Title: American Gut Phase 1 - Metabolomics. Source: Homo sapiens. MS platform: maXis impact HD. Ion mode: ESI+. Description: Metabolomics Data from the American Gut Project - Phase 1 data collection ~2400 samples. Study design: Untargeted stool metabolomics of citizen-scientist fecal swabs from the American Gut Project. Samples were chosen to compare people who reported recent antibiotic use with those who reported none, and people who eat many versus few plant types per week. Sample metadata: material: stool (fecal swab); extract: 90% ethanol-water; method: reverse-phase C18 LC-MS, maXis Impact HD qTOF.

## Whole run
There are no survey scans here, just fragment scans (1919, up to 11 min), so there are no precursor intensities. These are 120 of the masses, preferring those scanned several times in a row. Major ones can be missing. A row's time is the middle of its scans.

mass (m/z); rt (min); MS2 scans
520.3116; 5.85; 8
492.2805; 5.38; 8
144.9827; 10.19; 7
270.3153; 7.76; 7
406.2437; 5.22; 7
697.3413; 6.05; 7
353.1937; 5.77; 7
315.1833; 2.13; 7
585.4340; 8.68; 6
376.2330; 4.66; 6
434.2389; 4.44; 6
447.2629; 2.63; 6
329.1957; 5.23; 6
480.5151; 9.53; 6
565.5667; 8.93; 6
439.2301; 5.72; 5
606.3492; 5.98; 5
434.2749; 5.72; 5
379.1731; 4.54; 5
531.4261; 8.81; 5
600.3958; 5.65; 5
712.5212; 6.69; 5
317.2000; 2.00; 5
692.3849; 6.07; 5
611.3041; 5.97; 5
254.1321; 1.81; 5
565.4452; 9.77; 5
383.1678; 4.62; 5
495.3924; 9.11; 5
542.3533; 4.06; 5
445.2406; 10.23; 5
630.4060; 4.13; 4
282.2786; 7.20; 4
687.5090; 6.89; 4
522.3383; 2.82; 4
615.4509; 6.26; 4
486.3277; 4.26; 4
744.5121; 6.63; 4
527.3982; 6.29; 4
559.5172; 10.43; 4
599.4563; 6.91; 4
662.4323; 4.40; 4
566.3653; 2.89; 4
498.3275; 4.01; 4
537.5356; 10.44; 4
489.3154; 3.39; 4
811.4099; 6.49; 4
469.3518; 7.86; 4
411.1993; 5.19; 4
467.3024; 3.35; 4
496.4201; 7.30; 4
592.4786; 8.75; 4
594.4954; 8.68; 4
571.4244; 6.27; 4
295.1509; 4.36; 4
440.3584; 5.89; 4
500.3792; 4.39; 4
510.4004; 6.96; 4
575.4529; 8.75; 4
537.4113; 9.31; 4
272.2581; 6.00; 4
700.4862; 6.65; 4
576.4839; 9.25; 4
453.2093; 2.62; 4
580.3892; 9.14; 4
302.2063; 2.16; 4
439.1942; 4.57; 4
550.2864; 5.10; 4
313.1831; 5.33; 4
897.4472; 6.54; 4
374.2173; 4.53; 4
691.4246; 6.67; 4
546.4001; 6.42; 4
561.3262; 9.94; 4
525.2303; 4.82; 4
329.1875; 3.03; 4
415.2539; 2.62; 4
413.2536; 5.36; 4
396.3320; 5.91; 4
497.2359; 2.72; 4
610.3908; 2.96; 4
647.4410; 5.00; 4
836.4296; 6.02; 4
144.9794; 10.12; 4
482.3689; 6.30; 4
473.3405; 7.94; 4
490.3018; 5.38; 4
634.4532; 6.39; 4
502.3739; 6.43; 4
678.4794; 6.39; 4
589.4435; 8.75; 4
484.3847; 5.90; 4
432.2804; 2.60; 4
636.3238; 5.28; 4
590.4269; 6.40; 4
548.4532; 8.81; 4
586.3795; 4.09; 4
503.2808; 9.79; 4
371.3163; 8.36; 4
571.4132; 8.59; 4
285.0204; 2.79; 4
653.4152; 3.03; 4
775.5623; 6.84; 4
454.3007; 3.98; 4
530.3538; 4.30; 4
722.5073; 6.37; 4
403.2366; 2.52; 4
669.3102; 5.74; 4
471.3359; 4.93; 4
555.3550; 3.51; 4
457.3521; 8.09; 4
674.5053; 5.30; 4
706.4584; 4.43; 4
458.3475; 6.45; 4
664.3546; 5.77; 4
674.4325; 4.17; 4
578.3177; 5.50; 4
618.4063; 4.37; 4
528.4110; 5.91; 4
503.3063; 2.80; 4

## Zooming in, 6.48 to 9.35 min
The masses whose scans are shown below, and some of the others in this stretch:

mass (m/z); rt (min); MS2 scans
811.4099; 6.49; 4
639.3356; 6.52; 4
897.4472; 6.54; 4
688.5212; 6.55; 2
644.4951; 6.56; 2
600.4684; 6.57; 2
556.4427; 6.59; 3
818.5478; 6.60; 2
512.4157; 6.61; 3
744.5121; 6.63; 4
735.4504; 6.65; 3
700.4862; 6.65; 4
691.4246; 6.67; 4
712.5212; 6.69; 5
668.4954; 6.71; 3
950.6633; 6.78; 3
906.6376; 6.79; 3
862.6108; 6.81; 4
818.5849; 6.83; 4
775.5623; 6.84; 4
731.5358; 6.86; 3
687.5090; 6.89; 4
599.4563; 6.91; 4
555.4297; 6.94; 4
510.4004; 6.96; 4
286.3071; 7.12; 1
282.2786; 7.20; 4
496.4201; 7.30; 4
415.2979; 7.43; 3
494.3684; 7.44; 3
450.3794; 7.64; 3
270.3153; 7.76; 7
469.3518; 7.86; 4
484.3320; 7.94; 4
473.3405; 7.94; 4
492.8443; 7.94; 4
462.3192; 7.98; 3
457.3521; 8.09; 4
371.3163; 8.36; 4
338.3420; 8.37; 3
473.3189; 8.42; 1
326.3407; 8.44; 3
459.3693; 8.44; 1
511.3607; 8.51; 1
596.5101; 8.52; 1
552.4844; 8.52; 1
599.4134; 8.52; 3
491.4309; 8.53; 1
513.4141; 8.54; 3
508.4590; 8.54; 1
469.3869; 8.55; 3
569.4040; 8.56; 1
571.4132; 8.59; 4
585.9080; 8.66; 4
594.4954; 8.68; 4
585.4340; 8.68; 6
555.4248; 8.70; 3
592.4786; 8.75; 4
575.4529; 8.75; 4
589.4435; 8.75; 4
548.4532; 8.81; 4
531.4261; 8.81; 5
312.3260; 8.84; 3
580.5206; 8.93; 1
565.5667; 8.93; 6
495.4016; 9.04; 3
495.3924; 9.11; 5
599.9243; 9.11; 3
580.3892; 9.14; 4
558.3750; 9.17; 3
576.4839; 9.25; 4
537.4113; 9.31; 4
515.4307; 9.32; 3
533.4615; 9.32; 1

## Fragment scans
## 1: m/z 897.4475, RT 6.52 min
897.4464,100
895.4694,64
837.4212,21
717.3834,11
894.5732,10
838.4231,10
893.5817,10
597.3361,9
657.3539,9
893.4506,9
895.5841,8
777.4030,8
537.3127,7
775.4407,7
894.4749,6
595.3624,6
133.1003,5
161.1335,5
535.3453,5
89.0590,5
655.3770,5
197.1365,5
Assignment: Neutral losses: C2H4O2 to 837.4212, C6H12O6 to 717.3834. Ion formula probably C43H70NaO18+. A better scan would help confirm this.

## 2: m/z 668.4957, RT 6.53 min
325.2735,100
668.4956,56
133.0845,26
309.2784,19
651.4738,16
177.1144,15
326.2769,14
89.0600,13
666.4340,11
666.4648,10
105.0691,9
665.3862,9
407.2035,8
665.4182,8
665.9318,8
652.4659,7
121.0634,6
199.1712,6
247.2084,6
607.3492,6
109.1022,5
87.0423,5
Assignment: Fragments with one fitting formula: 105.0691 C8H9+, 89.0600 C4H9O2+. Formula: undetermined. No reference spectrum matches.

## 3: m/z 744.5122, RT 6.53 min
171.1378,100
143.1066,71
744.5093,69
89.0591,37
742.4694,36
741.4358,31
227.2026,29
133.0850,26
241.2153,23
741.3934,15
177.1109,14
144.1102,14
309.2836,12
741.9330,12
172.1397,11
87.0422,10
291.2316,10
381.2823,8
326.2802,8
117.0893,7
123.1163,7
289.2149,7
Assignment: Ion formula probably C36H74NO14+. (p = 0.58).
Possible structures for C36H70O14 [M+NH4]+ (probability): CCCCCCCC(=O)OCCOCCOCCOCCOCCOCCOCCOCCOCCOCCOCCOC(=O)CCCCC: 0.45; none of these: 0.55

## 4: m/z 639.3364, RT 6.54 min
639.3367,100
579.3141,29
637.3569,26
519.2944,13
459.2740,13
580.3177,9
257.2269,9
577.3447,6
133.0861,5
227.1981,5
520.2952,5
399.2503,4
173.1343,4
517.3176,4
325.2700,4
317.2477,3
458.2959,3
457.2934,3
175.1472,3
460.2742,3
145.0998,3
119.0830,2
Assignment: Neutral losses: C2H4O2 to 579.3141, C6H12O6 to 459.2740. Ion formula probably C31H52NaO12+. A better scan would help confirm this. (p = 0.81)

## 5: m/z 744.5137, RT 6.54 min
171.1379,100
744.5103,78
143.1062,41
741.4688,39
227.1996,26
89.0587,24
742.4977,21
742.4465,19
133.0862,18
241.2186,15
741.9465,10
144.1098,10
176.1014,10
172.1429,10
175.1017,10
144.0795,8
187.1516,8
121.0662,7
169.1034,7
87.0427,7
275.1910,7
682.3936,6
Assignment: Tentatively CCCCCCCCCCCC(=O)OCCOCCOCCOCCOCCOCCOCCOCCOCCOCCOCCOC(C)=O or a related isomer (C36H70O14, [M+NH4]+). A better scan would help confirm this. (p = 0.55)

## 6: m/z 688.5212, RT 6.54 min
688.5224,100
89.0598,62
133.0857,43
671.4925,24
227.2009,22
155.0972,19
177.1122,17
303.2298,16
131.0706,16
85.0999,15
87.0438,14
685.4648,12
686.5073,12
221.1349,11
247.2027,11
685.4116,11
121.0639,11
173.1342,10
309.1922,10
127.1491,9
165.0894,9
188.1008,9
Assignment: Neutral losses: NH3 to 671.4925. Assigned product ions: 671.4925 C34H71O12+, 303.2298 C20H31O2+, 227.2009 C14H27O2+, 89.0598 C4H9O2+. Ion C34H74NO12+, likely [M+NH4]+ of C34H70O12; structure open. (p = 0.74). Class: Organooxygen compounds.
Possible structures for C34H70O12 [M+NH4]+ (probability): CCCCCCCCCCCCOCCOCCOCCOCCOCCOCCOCCOCCOCCOCCOCCO: 0.15; none of these: 0.85

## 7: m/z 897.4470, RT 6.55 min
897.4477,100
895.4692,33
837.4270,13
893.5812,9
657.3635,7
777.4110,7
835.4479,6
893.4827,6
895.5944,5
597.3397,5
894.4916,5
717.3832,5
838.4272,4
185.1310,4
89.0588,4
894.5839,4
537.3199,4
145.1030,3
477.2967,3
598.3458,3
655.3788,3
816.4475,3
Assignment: Neutral losses: C2H4O2 to 837.4270, C6H12O6 to 717.3832. Ion formula probably C43H70NaO18+. A better scan would help confirm this.

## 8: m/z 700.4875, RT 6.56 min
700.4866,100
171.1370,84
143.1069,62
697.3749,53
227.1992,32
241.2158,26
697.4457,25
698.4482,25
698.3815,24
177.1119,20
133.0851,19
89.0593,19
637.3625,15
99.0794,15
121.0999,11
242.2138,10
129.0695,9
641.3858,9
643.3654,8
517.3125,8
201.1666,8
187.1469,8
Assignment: Assigned product ions: 227.1992 C14H27O2+, 171.1370 C10H19O2+, 143.1069 C8H15O2+. Ion formula probably C34H70NO13+. (p = 0.67).
Possible structures for C34H66O13 [M+NH4]+ (probability): CCCCCCCC(=O)OCCOCCOCCOCCOCCOCCOCCOCCOCCOCCOC(=O)CCCCC: 0.19; CCCCCC(=O)OCCOCCOCCOCCOCCOCCOCCOCCOCCOCCOC(=O)C(CC)CCCC: 0.13; none of these: 0.68

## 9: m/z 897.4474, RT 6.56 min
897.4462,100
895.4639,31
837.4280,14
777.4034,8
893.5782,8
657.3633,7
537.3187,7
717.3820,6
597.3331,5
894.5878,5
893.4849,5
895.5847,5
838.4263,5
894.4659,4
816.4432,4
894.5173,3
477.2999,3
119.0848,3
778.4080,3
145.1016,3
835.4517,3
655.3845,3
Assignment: Neutral losses: C2H4O2 to 837.4280, C6H12O6 to 717.3820. Ion formula probably C43H70NaO18+. A better scan would help confirm this.

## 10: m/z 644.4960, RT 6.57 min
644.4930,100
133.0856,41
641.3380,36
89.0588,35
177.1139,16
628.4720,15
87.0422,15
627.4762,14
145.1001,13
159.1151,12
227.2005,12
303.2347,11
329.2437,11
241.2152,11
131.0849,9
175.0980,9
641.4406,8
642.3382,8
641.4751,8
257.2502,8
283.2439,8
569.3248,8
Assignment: Ion formula probably C32H70NO11+.

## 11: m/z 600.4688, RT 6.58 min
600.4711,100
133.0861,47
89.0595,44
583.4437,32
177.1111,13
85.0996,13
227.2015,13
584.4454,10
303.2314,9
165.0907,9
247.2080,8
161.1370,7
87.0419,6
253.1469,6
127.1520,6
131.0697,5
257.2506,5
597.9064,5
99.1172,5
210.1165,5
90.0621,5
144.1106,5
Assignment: Neutral losses: NH3 to 583.4437. Tentatively Polidocanol, CCCCCCCCCCCCOCCOCCOCCOCCOCCOCCOCCOCCOCCO or a related isomer (C30H62O10, [M+NH4]+). (p = 0.62) Class: Organooxygen compounds.

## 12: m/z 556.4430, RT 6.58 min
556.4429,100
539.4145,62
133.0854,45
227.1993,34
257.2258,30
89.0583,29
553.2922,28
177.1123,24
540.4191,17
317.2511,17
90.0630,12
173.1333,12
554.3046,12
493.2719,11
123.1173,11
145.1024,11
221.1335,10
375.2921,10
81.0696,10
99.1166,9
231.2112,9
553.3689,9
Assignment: Neutral losses: NH3 to 539.4145. Ion C28H62NO9+, likely [M+NH4]+ of C28H58O9; structure open.

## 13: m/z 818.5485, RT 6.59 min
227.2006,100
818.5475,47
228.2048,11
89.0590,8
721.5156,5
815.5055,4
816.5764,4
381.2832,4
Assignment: Ion C39H80NO16+, likely [M+NH4]+ of C39H76O16; structure open. A better scan would help confirm this. (p = 0.88)

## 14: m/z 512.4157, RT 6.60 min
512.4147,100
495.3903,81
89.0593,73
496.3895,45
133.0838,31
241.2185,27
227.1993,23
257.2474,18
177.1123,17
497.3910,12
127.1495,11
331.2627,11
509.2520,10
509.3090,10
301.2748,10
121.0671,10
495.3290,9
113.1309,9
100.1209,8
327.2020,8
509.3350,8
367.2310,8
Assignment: Neutral losses: NH3 to 495.3903. Peaks explained: 495.3903 C26H55O8+, 227.1993 C14H27O2+, 89.0593 C4H9O2+. Ion C26H58NO8+, likely [M+NH4]+ of C26H54O8; structure open. (p = 0.73).
Possible structures for C26H54O8 [M+NH4]+ (probability): Dodecylheptaglycol, CCCCCCCCCCCCOCCOCCOCCOCCOCCOCCOCCO: 0.29; none of these: 0.71

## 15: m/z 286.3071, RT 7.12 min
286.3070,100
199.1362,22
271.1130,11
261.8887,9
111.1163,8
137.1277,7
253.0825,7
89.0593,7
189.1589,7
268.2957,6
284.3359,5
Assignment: Neutral losses: H2O to 268.2957. Formula: undetermined. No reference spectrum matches.

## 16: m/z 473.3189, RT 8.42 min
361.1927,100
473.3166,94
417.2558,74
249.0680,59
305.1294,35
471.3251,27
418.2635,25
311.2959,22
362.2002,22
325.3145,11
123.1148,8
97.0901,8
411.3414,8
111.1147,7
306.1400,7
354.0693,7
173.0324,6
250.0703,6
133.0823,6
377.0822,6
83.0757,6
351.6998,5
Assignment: Neutral losses: C4H8 to 417.2558. Fragments: 417.2558 C25H38O3P+, 361.1927 C21H30O3P+, 305.1294 C17H22O3P+. Ion C29H46O3P+, likely [M+H]+ of C29H45O3P; structure open. (p = 0.89). Class: Benzene and substituted derivatives.
Possible structures for C29H45O3P [M+H]+ (probability): CC(C)(C)c1ccc(OP(C)(=O)Oc2ccc(C(C)(C)C)cc2C(C)(C)C)c(C(C)(C)C)c1: 0.25; bis(2,4-ditert-butylphenyl) methyl phosphite, COP(Oc1ccc(C(C)(C)C)cc1C(C)(C)C)Oc1ccc(C(C)(C)C)cc1C(C)(C)C: 0.14; Cc1cc(C(C)(C)C)c(OP(O)Oc2ccc(C(C)(C)C)cc2C(C)(C)C)c(C(C)(C)C)c1: 0.11; none of these: 0.50

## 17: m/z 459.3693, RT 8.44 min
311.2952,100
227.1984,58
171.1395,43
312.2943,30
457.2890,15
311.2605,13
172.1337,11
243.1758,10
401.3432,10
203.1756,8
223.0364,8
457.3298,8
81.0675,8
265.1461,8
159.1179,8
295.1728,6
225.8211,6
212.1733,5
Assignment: Ion formula probably C26H51O6+. A better scan would help confirm this.

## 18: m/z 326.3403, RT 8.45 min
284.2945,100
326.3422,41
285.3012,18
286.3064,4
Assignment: Composition C21H44NO+; not identified further. A better scan would help confirm this. (p = 0.96).
Possible structures for C21H43NO [M+H]+ (probability): N-propyloctadecanamide, CCCCCCCCCCCCCCCCCC(=O)NCCC: 0.13; none of these: 0.87

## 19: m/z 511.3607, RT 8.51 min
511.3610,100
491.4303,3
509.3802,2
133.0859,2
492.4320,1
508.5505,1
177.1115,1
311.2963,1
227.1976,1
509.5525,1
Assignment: Ion formula probably C27H52NaO7+. Another ion of the same compound would help confirm this.

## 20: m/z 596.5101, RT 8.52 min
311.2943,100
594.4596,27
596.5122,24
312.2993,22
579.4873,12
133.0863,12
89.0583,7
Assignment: Ion formula probably C32H70NO8+. A better scan would help confirm this. (p = 0.71).
Possible structures for C32H66O8 [M+NH4]+ (probability): CCCCCCCCCCCCCCCCCCOCCOCCOCCOCCOCCOCCOCCO: 0.20; none of these: 0.80

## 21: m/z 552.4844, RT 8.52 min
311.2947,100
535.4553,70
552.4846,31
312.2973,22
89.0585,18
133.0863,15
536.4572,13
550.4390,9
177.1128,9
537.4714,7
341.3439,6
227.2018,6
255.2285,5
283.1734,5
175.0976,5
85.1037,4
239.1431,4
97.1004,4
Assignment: Neutral losses: NH3 to 535.4553. Ion C30H66NO7+, likely [M+NH4]+ of C30H62O7; structure open.

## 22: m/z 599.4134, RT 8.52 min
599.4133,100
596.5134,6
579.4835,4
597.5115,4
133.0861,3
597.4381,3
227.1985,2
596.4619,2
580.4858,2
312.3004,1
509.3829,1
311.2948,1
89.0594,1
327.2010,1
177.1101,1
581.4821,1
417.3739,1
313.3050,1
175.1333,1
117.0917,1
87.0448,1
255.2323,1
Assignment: Ion formula probably C33H59O9+. A better scan would help confirm this.

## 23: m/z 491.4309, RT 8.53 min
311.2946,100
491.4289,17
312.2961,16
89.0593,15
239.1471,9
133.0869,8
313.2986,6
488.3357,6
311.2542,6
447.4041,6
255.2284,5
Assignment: Composition C28H59O6+; not identified further. A better scan would help confirm this. Much of the strong signal is not assigned to this ion.

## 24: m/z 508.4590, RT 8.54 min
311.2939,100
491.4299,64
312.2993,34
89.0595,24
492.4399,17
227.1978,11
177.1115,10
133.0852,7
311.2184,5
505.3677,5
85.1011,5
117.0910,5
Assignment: Neutral losses: NH3 to 491.4299. Fragment formulas: 491.4299 C28H59O6+, 117.0910 C6H13O2+, 85.1011 C6H13+. Ion C28H62NO6+, likely [M+NH4]+ of C28H58O6; structure open. Much of the strong signal is not assigned to this ion.

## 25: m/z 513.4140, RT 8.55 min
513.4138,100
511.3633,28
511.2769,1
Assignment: Elutes with scan 24, and the two masses fit one molecule, C28H58O6, as [M+NH4]+ there and [M+Na]+ here. That would make the ion C28H58NaO6+.

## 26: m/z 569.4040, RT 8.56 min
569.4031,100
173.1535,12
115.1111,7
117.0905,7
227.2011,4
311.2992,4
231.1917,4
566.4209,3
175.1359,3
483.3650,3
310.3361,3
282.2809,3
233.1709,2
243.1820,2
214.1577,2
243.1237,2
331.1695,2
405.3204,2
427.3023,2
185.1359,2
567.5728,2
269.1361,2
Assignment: Ion formula probably C30H58NaO8+. A better scan would help confirm this.

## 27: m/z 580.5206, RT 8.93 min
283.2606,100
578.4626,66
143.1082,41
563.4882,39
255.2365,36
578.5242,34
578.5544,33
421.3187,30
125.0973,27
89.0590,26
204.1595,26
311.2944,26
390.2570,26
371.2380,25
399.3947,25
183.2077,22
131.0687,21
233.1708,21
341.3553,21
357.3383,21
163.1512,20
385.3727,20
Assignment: Fragments with one fitting formula: 89.0590 C4H9O2+. Formula: undetermined. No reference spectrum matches.

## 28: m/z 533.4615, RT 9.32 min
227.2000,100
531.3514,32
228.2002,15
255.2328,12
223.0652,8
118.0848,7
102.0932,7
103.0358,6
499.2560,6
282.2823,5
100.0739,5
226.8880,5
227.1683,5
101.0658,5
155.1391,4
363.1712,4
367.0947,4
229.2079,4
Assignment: Ion formula probably C30H62NO6+. What was isolated is the M+1 isotope of that ion. (p = 0.54)

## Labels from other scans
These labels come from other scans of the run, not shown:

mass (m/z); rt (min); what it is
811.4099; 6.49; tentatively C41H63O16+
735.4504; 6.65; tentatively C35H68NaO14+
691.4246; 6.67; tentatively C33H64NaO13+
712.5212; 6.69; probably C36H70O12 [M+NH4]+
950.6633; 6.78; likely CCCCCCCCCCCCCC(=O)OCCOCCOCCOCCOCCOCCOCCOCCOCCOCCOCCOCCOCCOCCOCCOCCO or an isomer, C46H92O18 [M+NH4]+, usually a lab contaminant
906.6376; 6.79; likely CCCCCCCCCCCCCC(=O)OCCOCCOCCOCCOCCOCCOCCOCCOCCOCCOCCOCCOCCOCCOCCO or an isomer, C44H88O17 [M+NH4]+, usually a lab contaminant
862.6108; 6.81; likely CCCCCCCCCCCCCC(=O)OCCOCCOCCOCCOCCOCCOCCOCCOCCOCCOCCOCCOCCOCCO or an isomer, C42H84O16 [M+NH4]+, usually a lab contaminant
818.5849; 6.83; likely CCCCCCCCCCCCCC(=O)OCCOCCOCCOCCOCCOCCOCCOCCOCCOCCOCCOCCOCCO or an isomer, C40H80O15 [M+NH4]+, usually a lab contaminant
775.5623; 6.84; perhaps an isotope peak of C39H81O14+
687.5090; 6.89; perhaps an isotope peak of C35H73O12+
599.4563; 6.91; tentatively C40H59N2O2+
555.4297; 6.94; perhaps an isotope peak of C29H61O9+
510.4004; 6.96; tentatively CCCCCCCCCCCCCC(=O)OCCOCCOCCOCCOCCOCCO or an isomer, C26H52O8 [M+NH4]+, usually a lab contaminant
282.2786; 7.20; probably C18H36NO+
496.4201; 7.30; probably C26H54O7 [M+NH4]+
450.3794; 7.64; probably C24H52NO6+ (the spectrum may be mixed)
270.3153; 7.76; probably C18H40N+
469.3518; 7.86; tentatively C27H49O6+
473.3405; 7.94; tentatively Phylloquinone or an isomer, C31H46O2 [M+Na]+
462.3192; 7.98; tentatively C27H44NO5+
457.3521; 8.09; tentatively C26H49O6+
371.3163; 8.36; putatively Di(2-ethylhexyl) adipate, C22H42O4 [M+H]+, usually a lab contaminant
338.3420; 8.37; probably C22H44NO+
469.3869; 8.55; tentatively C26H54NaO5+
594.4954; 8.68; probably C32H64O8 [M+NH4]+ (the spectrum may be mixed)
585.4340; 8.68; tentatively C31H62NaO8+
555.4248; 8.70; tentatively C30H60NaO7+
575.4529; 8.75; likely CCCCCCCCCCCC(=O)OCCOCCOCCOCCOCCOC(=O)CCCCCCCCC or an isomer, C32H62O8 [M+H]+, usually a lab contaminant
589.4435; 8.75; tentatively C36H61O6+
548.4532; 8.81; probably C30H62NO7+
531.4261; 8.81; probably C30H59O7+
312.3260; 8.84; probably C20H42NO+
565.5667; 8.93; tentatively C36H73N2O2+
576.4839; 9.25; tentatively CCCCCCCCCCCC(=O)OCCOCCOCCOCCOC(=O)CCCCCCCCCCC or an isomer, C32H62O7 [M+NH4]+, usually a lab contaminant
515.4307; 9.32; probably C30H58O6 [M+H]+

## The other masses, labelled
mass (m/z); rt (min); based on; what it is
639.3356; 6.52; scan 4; tentatively C31H52NaO12+
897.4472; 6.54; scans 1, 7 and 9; tentatively C43H70NaO18+
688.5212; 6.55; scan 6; probably C34H70O12 [M+NH4]+, in a PEG-type series, so probably a contaminant
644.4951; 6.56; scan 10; tentatively C32H70NO11+, in a PEG-type series, so probably a contaminant
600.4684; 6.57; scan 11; tentatively Polidocanol or an isomer, C30H62O10 [M+NH4]+, usually a lab contaminant
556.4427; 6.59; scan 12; probably C28H58O9 [M+NH4]+, in a PEG-type series, so probably a contaminant
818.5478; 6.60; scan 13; probably C39H76O16 [M+NH4]+
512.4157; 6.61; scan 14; probably C26H54O8 [M+NH4]+, in a PEG-type series, so probably a contaminant
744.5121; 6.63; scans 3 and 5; tentatively CCCCCCCCCCCC(=O)OCCOCCOCCOCCOCCOCCOCCOCCOCCOCCOCCOC(C)=O or an isomer, C36H70O14 [M+NH4]+, usually a lab contaminant
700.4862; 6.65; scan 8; tentatively C34H70NO13+
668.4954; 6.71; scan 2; unlabelled
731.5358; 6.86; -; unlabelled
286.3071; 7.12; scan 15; unlabelled
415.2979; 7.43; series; probably a PEG-type polymer or detergent, in a series 44.026 Da apart in neutral mass
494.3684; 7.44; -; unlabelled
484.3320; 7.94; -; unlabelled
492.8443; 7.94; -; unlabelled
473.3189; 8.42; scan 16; probably C29H45O3P [M+H]+
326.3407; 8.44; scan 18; probably C21H44NO+
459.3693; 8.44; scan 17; tentatively C26H51O6+
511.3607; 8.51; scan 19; tentatively C27H52NaO7+
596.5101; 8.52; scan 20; tentatively C32H70NO8+
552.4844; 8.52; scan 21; probably C30H62O7 [M+NH4]+
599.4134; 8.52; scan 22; tentatively C33H59O9+
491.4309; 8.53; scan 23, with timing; probably [M+H]+ of the molecule that gives 508.4590 (C28H58O6)
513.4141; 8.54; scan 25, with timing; probably [M+Na]+ of the molecule that gives 508.4590 (C28H58O6)
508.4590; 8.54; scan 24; probably C28H58O6 [M+NH4]+ (the spectrum may be mixed)
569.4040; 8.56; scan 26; tentatively C30H58NaO8+
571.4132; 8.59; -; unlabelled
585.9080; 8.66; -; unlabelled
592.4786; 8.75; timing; probably [M+NH4]+ of the molecule that gives 575.4529 (C32H62O8), usually a lab contaminant
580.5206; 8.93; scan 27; unlabelled
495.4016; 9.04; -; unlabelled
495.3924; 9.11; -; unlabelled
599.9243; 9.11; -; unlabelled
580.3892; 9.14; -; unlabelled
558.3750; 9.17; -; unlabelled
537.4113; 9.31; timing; probably [M+Na]+ of the molecule that gives 515.4307 (C30H58O6)
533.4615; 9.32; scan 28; perhaps an isotope peak of C30H62NO6+

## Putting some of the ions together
- At 8.54 min, 3 masses probably come from one molecule, C28H58O6: 508.4590 [M+NH4]+, 491.4309 [M+H]+ and 513.4141 [M+Na]+.
- At 8.75 min, 2 masses probably come from one molecule, likely CCCCCCCCCCCC(=O)OCCOCCOCCOCCOCCOC(=O)CCCCCCCCC or an isomer (C32H62O8), usually a lab contaminant: 575.4529 [M+H]+ and 592.4786 [M+NH4]+.
- At 9.32 min, 2 masses probably come from one molecule, C30H58O6: 515.4307 [M+H]+ and 537.4113 [M+Na]+.